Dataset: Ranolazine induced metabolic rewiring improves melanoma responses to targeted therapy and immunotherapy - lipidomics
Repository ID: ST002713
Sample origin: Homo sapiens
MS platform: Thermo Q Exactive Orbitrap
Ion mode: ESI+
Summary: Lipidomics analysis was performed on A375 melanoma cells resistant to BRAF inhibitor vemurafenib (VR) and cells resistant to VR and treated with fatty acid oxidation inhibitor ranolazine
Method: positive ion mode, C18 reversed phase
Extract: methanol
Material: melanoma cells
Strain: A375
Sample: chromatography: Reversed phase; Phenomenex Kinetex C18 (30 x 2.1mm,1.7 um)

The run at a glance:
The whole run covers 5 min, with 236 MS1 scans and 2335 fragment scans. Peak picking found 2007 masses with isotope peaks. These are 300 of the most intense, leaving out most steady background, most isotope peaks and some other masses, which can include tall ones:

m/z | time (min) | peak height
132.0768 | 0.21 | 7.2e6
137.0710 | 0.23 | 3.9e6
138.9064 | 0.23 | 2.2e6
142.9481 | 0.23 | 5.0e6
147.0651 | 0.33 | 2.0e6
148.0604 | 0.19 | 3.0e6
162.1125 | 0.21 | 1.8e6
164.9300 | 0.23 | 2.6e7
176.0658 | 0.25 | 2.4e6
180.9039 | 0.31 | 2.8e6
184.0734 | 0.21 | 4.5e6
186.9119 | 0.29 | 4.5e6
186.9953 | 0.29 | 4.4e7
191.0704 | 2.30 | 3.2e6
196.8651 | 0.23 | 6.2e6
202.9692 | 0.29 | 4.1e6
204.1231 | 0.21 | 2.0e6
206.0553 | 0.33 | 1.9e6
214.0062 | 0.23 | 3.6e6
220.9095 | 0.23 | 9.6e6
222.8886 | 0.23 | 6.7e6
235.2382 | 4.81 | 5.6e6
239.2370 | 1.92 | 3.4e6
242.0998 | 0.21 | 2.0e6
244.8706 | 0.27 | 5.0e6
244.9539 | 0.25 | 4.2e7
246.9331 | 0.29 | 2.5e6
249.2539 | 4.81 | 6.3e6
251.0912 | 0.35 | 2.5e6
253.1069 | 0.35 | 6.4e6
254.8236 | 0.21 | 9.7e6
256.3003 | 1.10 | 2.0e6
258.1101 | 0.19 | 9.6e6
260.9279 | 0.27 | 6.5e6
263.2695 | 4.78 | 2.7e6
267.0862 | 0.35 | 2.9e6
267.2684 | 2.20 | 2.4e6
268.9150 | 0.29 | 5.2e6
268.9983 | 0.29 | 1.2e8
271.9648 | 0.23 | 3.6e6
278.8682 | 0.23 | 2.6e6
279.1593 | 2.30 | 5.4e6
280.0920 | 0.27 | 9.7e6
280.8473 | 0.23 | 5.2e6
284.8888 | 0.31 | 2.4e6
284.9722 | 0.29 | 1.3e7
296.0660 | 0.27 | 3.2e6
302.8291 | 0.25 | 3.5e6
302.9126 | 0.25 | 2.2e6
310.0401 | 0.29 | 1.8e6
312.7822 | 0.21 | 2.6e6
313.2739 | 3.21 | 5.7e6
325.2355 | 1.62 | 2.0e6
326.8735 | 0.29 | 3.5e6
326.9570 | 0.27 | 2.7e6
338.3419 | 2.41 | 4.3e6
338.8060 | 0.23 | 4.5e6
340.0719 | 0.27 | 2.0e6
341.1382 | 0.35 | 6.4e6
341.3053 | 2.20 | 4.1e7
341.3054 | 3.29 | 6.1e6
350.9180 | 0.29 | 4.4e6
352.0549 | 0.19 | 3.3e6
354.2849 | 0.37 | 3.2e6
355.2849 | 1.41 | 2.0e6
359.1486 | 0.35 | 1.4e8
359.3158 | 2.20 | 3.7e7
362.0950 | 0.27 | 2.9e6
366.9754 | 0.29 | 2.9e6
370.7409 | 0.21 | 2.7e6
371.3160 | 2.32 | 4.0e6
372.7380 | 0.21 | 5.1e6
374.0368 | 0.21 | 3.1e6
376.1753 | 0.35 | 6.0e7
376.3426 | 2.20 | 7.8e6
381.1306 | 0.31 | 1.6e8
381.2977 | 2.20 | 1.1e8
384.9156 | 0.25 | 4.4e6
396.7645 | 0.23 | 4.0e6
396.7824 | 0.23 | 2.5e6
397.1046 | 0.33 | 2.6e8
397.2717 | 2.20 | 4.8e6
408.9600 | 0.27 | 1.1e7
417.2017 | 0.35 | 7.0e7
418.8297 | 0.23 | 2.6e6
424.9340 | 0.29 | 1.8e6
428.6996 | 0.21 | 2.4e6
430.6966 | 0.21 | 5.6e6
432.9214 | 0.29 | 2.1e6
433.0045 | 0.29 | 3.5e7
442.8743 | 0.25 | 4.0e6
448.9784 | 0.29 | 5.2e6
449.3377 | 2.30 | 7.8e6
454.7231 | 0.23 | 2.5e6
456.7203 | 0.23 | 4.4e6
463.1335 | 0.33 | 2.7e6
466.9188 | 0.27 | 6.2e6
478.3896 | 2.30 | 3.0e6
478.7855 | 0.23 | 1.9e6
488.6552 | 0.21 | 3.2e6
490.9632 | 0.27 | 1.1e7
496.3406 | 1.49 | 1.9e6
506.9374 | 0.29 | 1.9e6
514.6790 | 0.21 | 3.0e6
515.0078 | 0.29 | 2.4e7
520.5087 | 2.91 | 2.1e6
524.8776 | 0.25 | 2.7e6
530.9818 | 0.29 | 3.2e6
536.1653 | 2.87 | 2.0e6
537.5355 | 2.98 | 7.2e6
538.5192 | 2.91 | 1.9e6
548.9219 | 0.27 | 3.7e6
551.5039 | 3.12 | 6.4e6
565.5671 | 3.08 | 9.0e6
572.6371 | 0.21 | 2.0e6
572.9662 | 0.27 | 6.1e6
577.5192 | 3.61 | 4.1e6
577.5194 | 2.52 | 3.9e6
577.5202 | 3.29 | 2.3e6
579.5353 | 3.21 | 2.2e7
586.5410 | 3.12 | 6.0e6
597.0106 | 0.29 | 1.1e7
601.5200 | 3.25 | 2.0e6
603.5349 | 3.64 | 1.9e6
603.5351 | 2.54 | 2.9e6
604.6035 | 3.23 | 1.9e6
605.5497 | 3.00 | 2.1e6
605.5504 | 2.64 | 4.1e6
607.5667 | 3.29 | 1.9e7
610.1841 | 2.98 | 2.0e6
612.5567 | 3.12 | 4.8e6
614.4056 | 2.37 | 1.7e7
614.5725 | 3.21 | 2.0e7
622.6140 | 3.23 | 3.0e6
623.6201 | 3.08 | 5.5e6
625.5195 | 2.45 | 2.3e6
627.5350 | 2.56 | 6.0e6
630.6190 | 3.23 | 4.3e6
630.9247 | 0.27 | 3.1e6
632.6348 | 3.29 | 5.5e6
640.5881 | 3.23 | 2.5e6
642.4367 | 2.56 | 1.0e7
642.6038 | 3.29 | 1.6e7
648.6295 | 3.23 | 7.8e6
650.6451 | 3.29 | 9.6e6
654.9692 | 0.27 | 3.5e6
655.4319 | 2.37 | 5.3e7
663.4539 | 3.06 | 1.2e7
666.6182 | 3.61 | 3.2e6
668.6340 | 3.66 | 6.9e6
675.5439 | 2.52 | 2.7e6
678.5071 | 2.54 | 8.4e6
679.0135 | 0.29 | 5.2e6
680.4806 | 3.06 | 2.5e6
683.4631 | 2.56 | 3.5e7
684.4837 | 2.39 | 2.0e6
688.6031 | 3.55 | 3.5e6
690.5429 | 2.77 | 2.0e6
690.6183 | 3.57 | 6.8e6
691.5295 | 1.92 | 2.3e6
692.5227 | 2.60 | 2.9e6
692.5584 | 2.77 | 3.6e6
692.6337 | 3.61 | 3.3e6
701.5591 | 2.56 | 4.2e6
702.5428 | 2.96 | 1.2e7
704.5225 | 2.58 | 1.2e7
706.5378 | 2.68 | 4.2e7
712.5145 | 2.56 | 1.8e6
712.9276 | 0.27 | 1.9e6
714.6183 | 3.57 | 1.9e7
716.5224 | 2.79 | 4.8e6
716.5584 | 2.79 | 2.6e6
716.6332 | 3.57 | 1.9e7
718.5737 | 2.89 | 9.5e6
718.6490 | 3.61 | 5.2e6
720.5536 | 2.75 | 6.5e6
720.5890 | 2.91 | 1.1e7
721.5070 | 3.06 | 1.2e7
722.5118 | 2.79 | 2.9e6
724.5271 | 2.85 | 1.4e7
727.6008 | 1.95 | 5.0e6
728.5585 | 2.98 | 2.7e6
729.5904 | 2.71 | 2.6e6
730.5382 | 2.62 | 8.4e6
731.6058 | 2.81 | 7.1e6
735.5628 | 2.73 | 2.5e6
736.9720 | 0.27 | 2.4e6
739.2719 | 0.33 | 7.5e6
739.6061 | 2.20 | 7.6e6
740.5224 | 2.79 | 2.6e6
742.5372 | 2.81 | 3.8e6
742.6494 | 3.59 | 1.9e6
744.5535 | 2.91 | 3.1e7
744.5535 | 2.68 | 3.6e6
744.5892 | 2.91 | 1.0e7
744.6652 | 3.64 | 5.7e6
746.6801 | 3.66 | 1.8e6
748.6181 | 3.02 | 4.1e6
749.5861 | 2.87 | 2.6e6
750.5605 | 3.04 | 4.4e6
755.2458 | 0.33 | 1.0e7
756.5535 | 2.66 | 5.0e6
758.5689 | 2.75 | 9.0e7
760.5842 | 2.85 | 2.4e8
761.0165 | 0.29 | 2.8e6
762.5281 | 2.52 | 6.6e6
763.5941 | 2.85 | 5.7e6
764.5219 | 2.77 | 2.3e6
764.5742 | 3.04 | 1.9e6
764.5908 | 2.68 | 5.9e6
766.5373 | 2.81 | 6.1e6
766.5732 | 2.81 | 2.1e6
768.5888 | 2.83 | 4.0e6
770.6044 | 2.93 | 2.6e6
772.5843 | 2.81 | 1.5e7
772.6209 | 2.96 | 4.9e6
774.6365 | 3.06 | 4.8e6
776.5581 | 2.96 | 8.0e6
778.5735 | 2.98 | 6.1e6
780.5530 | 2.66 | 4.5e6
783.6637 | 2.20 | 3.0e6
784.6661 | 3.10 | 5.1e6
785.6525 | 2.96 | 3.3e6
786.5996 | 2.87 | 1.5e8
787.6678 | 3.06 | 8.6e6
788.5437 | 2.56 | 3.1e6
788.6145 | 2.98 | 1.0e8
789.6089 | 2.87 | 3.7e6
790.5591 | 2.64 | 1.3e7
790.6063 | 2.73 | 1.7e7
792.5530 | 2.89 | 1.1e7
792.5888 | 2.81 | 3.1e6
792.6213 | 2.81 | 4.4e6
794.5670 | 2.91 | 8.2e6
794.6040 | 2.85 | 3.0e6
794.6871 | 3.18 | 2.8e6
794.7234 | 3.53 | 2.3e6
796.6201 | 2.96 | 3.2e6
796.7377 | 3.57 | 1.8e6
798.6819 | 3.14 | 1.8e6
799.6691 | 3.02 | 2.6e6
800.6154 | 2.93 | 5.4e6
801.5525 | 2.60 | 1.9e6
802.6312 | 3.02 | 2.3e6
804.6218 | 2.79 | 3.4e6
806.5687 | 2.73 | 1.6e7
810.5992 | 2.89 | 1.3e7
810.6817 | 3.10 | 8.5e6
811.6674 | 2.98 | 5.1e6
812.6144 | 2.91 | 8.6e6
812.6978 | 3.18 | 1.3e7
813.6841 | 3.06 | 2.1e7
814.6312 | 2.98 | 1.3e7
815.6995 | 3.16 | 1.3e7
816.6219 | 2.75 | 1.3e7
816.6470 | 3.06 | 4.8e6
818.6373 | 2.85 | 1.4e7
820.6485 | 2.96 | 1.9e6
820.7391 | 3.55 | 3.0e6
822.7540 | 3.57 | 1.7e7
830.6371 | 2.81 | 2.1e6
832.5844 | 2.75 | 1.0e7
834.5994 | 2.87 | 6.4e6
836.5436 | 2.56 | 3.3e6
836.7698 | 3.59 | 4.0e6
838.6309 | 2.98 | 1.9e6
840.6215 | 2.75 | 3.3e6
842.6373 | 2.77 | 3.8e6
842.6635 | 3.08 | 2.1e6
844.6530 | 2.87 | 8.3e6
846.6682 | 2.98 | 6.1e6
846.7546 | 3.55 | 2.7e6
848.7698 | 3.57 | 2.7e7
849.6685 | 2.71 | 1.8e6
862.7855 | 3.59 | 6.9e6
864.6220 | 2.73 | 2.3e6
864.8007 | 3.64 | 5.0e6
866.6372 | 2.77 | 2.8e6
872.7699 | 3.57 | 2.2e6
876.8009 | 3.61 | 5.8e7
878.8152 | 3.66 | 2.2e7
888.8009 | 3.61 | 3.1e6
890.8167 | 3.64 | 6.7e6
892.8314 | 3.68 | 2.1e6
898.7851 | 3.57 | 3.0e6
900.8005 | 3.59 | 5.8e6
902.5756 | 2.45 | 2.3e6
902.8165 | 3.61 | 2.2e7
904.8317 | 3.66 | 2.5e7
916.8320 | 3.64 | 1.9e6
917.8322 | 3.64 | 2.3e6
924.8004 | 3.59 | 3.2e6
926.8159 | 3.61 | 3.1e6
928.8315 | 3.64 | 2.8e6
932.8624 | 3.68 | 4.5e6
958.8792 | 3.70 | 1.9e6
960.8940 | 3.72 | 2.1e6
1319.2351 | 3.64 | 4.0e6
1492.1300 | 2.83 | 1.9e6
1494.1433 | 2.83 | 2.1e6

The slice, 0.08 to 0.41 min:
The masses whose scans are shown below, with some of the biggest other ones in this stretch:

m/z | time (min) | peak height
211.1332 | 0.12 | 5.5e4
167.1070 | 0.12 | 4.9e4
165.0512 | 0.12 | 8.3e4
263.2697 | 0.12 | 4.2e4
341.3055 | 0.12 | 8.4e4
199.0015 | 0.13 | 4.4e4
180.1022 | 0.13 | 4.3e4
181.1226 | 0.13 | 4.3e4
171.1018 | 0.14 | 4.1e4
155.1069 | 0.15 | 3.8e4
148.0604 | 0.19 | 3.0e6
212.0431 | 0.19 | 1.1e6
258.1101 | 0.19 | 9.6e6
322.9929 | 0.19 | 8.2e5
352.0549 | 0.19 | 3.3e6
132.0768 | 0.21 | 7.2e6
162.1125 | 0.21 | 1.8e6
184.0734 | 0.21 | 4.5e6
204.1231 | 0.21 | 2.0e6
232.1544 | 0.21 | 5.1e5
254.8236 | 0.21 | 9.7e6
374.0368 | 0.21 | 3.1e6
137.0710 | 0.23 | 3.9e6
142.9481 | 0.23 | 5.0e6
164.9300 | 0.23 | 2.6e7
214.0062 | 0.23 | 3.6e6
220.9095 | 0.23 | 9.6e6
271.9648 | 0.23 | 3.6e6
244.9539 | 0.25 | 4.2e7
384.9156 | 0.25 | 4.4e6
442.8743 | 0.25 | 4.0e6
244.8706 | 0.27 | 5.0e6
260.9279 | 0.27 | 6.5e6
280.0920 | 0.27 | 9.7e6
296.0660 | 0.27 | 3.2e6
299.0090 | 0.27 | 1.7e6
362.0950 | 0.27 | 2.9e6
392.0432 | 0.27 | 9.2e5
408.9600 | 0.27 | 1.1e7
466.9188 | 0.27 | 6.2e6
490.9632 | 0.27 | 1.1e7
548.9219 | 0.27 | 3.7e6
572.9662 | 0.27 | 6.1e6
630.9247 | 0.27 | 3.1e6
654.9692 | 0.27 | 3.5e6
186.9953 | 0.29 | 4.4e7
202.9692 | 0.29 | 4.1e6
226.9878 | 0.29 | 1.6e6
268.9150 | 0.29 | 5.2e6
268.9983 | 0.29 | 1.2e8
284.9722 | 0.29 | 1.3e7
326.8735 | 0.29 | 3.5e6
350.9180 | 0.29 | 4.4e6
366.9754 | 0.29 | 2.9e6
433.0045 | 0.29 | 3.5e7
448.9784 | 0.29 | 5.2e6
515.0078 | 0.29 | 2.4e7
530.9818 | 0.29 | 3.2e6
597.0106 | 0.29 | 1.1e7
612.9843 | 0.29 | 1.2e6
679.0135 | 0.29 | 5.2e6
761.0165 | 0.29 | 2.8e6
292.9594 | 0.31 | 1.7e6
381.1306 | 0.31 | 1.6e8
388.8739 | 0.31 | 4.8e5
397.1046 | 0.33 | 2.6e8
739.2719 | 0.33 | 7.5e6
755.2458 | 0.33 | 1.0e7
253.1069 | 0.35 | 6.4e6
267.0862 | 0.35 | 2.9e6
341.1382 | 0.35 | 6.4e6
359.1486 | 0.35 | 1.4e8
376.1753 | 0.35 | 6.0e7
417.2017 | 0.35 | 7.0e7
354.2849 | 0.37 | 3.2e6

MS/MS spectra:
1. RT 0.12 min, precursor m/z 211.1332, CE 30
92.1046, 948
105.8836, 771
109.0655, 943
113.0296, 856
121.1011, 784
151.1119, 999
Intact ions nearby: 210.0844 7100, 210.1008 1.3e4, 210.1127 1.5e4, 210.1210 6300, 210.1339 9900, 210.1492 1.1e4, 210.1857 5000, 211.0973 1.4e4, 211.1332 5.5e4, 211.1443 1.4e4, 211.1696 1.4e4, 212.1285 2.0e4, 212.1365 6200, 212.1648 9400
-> Ion formula C12H19O3+; adduct and structure open. This scan alone may not settle the call. The spectrum may be mixed.
Assigned peaks:
  109.0655 C7H9O+
  121.1011 C9H13+
  151.1119 C10H15O+
Possible structures for C12H18O3 [M+H]+ (probability):
  0.31 Jasmonic acid, CCC=CCC1C(=O)CCC1CC(=O)O
  0.69 other

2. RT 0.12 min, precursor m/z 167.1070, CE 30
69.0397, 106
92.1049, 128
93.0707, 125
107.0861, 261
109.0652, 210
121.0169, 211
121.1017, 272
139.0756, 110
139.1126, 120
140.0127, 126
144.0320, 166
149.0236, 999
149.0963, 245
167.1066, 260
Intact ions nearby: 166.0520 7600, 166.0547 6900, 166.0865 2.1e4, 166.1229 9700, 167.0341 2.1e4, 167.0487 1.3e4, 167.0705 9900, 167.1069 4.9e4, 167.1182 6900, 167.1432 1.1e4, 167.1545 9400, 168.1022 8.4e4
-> Ion formula C10H15O2+; adduct and structure open. The spectrum may be mixed.

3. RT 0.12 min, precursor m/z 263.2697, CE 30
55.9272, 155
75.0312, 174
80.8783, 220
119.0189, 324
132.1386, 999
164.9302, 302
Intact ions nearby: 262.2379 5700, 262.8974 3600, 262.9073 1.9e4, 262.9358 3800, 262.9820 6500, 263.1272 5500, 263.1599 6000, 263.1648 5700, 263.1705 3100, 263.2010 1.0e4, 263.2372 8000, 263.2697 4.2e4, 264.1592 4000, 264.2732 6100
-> Tentative composition C14H35N2O2+. This scan alone may not settle the call. The spectrum may be mixed.

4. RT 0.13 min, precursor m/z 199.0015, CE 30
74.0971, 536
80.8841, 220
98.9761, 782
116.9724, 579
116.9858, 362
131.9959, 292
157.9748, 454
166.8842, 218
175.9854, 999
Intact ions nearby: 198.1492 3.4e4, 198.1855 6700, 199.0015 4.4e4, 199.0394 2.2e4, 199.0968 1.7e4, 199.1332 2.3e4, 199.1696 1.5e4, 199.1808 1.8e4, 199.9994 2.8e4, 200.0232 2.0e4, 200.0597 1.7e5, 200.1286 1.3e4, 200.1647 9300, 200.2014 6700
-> Reads as inorganic or metal-containing ion. The spectrum may be mixed.

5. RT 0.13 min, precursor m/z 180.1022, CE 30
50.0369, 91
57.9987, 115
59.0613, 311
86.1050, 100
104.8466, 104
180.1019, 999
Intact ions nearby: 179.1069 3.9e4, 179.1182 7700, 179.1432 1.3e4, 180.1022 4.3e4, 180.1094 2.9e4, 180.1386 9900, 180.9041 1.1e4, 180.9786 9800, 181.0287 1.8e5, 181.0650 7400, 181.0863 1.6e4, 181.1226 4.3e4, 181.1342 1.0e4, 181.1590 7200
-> Tentative composition C10H14NO2+. The spectrum may be mixed.

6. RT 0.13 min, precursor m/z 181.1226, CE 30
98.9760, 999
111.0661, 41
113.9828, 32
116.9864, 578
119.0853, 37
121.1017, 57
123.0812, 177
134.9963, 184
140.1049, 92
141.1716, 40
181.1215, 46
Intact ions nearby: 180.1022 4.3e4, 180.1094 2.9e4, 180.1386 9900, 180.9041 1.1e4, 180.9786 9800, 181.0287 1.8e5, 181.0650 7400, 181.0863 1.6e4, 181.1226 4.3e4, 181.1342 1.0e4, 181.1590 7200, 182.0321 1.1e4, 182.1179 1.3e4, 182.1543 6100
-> Ion formula C11H17O2+; adduct and structure open. This ion alone may not settle the call. Some main peaks are unassigned, so the spectrum may be mixed. The spectrum may be mixed.

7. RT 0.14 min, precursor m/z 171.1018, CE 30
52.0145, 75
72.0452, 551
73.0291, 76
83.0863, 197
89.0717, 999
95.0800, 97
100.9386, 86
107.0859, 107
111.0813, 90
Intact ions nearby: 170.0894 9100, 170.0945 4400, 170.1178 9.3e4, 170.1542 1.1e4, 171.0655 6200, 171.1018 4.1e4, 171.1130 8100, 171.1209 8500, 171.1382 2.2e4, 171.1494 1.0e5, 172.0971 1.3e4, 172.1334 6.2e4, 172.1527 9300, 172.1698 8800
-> Ion formula C9H15O3+; adduct and structure open. This scan alone may not settle the call. The spectrum may be mixed.

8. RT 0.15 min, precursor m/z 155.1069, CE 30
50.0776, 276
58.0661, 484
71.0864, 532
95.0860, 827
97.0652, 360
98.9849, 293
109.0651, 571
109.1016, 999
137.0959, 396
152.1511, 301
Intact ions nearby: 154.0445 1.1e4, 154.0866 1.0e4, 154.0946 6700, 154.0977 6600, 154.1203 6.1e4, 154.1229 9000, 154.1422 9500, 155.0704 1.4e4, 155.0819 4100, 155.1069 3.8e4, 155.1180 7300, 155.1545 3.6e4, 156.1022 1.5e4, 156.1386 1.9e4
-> C9H15O2+; most likely C9H14O2 as [M+H]+. No structure assigned. The spectrum may be mixed.
Assigned peaks:
  71.0864 C5H11+
  95.0860 C7H11+
  97.0652 C6H9O+
  109.0651 C7H9O+
  109.1016 C8H13+
Possible structures for C9H14O2 [M+H]+ (probability):
  0.24 but-2-enyl 3-methylbut-2-enoate, CC=CCOC(=O)C=C(C)C
  0.05 prop-2-ynyl 3-methylpentanoate, C#CCOC(=O)CC(C)CC
  0.71 other

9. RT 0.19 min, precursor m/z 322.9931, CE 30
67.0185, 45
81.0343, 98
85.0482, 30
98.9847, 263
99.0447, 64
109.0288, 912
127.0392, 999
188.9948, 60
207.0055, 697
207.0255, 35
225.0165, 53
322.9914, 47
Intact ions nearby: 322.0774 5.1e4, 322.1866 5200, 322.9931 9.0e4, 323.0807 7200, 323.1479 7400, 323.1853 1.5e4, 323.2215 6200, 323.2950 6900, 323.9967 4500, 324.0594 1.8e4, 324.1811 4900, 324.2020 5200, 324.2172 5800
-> Ion formula C6H13O11P2+; adduct and structure open. Class: Organooxygen compounds.
Assigned peaks:
  67.0185 C4H3O+
  81.0343 C5H5O+
  98.9847 H4O4P+
  99.0447 C5H7O2+
  109.0288 C6H5O2+
  127.0392 C6H7O3+
  225.0165 C6H10O7P+
  322.9914 C6H13O11P2+ (precursor)

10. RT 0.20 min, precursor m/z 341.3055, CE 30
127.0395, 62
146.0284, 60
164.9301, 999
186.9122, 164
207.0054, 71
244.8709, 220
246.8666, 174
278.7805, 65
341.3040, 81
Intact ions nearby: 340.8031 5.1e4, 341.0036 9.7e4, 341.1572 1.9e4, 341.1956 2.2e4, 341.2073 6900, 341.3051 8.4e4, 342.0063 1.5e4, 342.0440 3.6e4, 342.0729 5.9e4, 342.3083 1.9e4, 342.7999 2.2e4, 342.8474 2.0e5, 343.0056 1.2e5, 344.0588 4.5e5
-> Tentative composition C21H41O3+. This scan alone may not settle the call. Some main peaks are unassigned, so the spectrum may be mixed. The spectrum may be mixed.

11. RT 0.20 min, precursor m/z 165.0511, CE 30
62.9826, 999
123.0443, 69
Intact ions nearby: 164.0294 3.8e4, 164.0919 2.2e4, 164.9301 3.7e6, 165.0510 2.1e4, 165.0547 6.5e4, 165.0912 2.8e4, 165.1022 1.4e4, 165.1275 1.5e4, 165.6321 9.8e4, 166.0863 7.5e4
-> Likely magnesium adduct ion: MgC6H9N2O2+. This scan alone may not settle the call. The spectrum may be mixed.

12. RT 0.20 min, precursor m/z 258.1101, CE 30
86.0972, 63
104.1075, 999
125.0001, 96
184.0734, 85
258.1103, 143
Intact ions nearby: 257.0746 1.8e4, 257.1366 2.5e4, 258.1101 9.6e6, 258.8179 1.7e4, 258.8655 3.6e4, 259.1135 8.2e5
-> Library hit: Glycero-3-phosphocholine; C8H21NO6P; [M]+; OC(CO)COP(=O)(O)OCC[N+](C)(C)C. Compound class: Glycerophospholipids.
Assigned peaks:
  86.0972 C5H12N+
  104.1075 C5H14NO+
  125.0001 C2H6O4P+
  258.1103 C8H21NO6P+ (precursor)

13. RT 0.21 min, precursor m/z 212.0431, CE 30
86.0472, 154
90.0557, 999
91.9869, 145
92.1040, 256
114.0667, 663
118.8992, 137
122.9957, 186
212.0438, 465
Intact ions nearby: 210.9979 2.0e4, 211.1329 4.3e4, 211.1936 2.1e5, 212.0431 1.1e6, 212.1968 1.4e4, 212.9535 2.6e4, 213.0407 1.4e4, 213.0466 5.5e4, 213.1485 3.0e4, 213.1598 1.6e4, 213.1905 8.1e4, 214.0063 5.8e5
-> Phosphocreatine, CN(CC(=O)O)C(=N)NP(=O)(O)O; C4H10N3O5P, [M+H]+. No standard was run. Class: Carboxylic acids and derivatives.
Assigned peaks:
  90.0557 C3H8NO2+
  114.0667 C4H8N3O+
  212.0438 C4H11N3O5P+ (precursor)
Possible structures for C4H10N3O5P [M+H]+ (probability):
  0.90 Phosphocreatine, CN(CC(=O)O)C(=N)NP(=O)(O)O
  0.10 other

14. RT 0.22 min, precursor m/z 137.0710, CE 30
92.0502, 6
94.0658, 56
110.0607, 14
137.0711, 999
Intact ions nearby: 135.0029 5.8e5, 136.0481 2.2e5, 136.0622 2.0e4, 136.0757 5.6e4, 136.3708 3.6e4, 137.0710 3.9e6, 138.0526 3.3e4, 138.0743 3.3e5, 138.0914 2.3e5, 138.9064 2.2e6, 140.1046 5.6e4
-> Ion formula C7H9N2O+; adduct and structure open. Class: Pyridines and derivatives.
Assigned peaks:
  92.0502 C6H6N+
  94.0658 C6H8N+
  110.0607 C6H8NO+
  137.0711 C7H9N2O+ (precursor)

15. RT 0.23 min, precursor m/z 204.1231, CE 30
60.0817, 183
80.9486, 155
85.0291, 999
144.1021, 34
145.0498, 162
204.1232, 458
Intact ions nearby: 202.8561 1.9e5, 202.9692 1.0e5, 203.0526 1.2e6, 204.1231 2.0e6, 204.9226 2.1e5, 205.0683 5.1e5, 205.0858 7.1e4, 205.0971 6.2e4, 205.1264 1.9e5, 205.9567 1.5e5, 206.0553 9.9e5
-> Ion formula C9H18NO4+; adduct and structure open. Class: Carboxylic acids and derivatives.
Assigned peaks:
  60.0817 C3H10N+
  85.0291 C4H5O2+
  145.0498 C6H9O4+
  204.1232 C9H18NO4+ (precursor)

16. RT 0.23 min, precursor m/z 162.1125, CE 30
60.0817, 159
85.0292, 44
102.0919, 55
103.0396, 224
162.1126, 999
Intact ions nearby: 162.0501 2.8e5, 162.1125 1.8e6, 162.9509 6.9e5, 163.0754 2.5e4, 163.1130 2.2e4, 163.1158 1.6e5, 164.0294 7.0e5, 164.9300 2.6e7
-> Ion formula C7H16NO3+; adduct and structure open.
Assigned peaks:
  60.0817 C3H10N+
  85.0292 C4H5O2+
  102.0919 C5H12NO+
  103.0396 C4H7O3+
  162.1126 C7H16NO3+ (precursor)

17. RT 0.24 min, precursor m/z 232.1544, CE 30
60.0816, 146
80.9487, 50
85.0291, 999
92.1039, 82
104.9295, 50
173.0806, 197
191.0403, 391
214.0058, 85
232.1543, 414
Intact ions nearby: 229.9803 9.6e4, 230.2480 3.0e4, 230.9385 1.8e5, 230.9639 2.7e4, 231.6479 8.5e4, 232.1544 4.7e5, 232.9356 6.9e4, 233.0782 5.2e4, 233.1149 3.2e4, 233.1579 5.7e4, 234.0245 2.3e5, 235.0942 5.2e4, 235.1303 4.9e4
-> Lipid: CAR 4:0 (C11H21NO4, [M+H]+).
Assigned peaks:
  60.0816 C3H10N+
  85.0291 C4H5O2+
  232.1543 C11H22NO4+ (precursor)

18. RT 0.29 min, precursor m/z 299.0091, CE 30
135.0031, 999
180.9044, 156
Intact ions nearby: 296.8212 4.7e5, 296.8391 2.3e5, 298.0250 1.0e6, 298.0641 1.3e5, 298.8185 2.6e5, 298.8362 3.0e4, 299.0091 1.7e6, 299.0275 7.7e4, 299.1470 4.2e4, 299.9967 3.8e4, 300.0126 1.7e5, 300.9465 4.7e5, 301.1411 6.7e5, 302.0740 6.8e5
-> Tentative formulas, best first: C7H12N2O7PS+, score 0.14.

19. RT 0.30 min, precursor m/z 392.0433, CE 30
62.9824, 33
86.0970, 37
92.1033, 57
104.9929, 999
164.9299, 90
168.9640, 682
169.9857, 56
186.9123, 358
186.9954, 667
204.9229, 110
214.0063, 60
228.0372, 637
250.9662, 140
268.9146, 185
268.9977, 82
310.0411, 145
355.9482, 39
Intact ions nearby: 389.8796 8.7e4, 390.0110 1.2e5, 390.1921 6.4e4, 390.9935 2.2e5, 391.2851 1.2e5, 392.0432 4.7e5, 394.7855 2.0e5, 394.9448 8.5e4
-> Tentative formulas, best first: C16H14F3KN3OS+, score 0.46.

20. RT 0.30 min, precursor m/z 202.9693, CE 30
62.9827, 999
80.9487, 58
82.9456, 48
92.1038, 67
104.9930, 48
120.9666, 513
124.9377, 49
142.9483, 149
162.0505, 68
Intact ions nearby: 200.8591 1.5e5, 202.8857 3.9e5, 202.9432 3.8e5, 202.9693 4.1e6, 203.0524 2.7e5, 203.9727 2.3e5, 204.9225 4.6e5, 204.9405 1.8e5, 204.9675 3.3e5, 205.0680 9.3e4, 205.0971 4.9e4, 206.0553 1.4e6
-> Reads as inorganic or metal-containing ion.

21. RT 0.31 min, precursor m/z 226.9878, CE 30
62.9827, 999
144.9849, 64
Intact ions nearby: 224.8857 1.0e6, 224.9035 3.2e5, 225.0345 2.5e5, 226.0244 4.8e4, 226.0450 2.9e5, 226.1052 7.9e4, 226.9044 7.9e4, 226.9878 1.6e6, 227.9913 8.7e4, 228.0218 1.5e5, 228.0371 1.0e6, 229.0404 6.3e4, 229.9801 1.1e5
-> Likely salt cluster ion: C4H7O5Na4+.

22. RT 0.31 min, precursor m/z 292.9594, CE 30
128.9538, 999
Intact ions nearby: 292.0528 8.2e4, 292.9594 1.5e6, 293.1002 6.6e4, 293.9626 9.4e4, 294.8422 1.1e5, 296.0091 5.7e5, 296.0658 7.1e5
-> Reads as inorganic or metal-containing ion. This scan alone may not settle the call.

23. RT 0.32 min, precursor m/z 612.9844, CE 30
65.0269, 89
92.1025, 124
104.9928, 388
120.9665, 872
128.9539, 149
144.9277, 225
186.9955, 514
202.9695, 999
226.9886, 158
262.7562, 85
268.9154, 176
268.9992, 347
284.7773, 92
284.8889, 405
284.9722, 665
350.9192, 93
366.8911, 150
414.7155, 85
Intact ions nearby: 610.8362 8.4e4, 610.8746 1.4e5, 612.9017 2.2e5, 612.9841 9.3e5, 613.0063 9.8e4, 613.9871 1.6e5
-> Reads as inorganic or metal-containing ion.

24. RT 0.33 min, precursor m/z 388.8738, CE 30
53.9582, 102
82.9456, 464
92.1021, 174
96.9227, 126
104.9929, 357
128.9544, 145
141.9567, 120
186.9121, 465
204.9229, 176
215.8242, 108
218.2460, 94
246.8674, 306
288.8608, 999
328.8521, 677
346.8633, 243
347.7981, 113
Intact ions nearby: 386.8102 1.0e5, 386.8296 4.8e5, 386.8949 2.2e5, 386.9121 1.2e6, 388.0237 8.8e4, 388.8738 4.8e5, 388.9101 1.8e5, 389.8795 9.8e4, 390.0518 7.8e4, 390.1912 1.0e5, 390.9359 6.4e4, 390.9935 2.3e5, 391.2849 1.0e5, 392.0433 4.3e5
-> Reads as inorganic or metal-containing ion.

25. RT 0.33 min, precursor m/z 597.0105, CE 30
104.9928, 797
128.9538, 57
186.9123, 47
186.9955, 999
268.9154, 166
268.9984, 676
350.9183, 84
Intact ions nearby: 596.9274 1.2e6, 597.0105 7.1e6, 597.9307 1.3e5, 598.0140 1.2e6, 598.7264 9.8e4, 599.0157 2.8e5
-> Likely salt cluster ion: C14H21O14Na8+.

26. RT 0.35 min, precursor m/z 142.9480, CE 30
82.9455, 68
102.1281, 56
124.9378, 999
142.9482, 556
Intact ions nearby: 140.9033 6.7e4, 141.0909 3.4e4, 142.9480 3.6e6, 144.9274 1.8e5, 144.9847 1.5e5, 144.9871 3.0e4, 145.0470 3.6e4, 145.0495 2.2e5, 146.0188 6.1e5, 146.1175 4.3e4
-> Losses from the precursor: H2O to 124.9378.

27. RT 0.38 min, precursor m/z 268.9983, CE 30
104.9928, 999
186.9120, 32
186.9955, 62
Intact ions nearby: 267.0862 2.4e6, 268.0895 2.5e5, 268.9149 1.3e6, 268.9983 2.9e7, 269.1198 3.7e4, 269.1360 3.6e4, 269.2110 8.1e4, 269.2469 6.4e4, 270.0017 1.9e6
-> Likely salt cluster ion: C6H9O6Na4+.

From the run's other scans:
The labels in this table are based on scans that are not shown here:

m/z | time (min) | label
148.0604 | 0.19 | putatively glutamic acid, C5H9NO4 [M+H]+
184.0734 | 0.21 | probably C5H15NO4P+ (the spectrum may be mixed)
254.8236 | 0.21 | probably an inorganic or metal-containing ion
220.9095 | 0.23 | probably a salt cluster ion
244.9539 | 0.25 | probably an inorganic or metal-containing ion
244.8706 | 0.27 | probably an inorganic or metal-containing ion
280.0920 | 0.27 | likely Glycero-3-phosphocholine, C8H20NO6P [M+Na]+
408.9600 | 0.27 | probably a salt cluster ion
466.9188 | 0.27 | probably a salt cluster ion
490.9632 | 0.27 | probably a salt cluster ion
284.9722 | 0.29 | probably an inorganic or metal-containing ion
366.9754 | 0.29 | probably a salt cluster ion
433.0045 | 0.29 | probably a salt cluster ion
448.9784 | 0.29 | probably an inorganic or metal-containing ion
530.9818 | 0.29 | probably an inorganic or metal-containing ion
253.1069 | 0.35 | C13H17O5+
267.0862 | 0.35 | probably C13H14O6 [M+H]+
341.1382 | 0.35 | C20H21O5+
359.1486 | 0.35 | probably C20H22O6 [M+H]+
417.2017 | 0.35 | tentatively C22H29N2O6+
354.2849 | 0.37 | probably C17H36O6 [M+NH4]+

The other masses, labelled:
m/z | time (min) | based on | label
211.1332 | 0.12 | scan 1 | probably C12H19O3+ (the spectrum may be mixed)
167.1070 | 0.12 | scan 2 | probably C10H15O2+ (the spectrum may be mixed)
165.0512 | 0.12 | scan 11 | probably a magnesium adduct ion
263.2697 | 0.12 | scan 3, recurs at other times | tentatively C14H35N2O2+ (the spectrum may be mixed) (perhaps background, or a peak's tail)
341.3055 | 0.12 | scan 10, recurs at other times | tentatively C21H41O3+ (the spectrum may be mixed) (perhaps background, or a peak's tail)
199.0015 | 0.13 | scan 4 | probably an inorganic or metal-containing ion
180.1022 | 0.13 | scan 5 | tentatively C10H14NO2+ (the spectrum may be mixed)
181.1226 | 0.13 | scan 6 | probably C11H17O2+ (the spectrum may be mixed)
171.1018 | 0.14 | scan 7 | probably C9H15O3+ (the spectrum may be mixed)
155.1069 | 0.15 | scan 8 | probably C9H14O2 [M+H]+ (the spectrum may be mixed)
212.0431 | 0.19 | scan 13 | Phosphocreatine, C4H10N3O5P [M+H]+
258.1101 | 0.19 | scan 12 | putatively Glycero-3-phosphocholine, C8H21NO6P [M]+
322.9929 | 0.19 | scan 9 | C6H13O11P2+
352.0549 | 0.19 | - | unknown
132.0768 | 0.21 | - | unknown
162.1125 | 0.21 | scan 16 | C7H16NO3+
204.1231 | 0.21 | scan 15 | C9H18NO4+
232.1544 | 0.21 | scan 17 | CAR 4:0, C11H21NO4 [M+H]+
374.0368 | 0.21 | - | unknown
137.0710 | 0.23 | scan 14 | C7H9N2O+
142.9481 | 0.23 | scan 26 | unknown
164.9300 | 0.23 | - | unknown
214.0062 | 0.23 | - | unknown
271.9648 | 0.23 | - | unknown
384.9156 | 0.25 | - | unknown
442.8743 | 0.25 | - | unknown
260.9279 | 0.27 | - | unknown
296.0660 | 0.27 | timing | probably [M+K]+ of the molecule that gives 280.0920 (likely Glycero-3-phosphocholine)
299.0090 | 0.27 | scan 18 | unknown
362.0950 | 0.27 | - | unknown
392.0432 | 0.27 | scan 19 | unknown
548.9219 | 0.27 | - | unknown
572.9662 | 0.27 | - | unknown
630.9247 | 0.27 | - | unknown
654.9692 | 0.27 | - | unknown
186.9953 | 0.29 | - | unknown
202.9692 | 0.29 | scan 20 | probably an inorganic or metal-containing ion
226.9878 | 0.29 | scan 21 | probably a salt cluster ion
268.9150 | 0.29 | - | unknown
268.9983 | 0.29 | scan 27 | probably a salt cluster ion
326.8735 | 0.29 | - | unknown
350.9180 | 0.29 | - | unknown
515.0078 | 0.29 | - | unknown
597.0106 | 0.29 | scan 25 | probably a salt cluster ion
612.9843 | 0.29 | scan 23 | probably an inorganic or metal-containing ion
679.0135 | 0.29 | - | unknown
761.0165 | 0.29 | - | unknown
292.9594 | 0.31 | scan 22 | probably an inorganic or metal-containing ion
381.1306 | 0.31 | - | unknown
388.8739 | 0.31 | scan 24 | probably an inorganic or metal-containing ion
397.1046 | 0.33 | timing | probably [M+K]+ of the molecule that gives 359.1486 (C20H22O6)
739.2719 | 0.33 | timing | probably [2M+Na]+ of the molecule that gives 359.1486 (C20H22O6)
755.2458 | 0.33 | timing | probably [2M+K]+ of the molecule that gives 359.1486 (C20H22O6)
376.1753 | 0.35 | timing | probably [M+NH4]+ of the molecule that gives 359.1486 (C20H22O6)

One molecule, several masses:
- At 0.27 min, 2 masses probably come from one molecule, likely Glycero-3-phosphocholine (C8H20NO6P): 280.0920 [M+Na]+ and 296.0660 [M+K]+.
- At 0.35 min, 5 masses probably come from one molecule, C20H22O6: 359.1486 [M+H]+, 376.1753 [M+NH4]+, 397.1046 [M+K]+, 739.2719 [2M+Na]+ and 755.2458 [2M+K]+.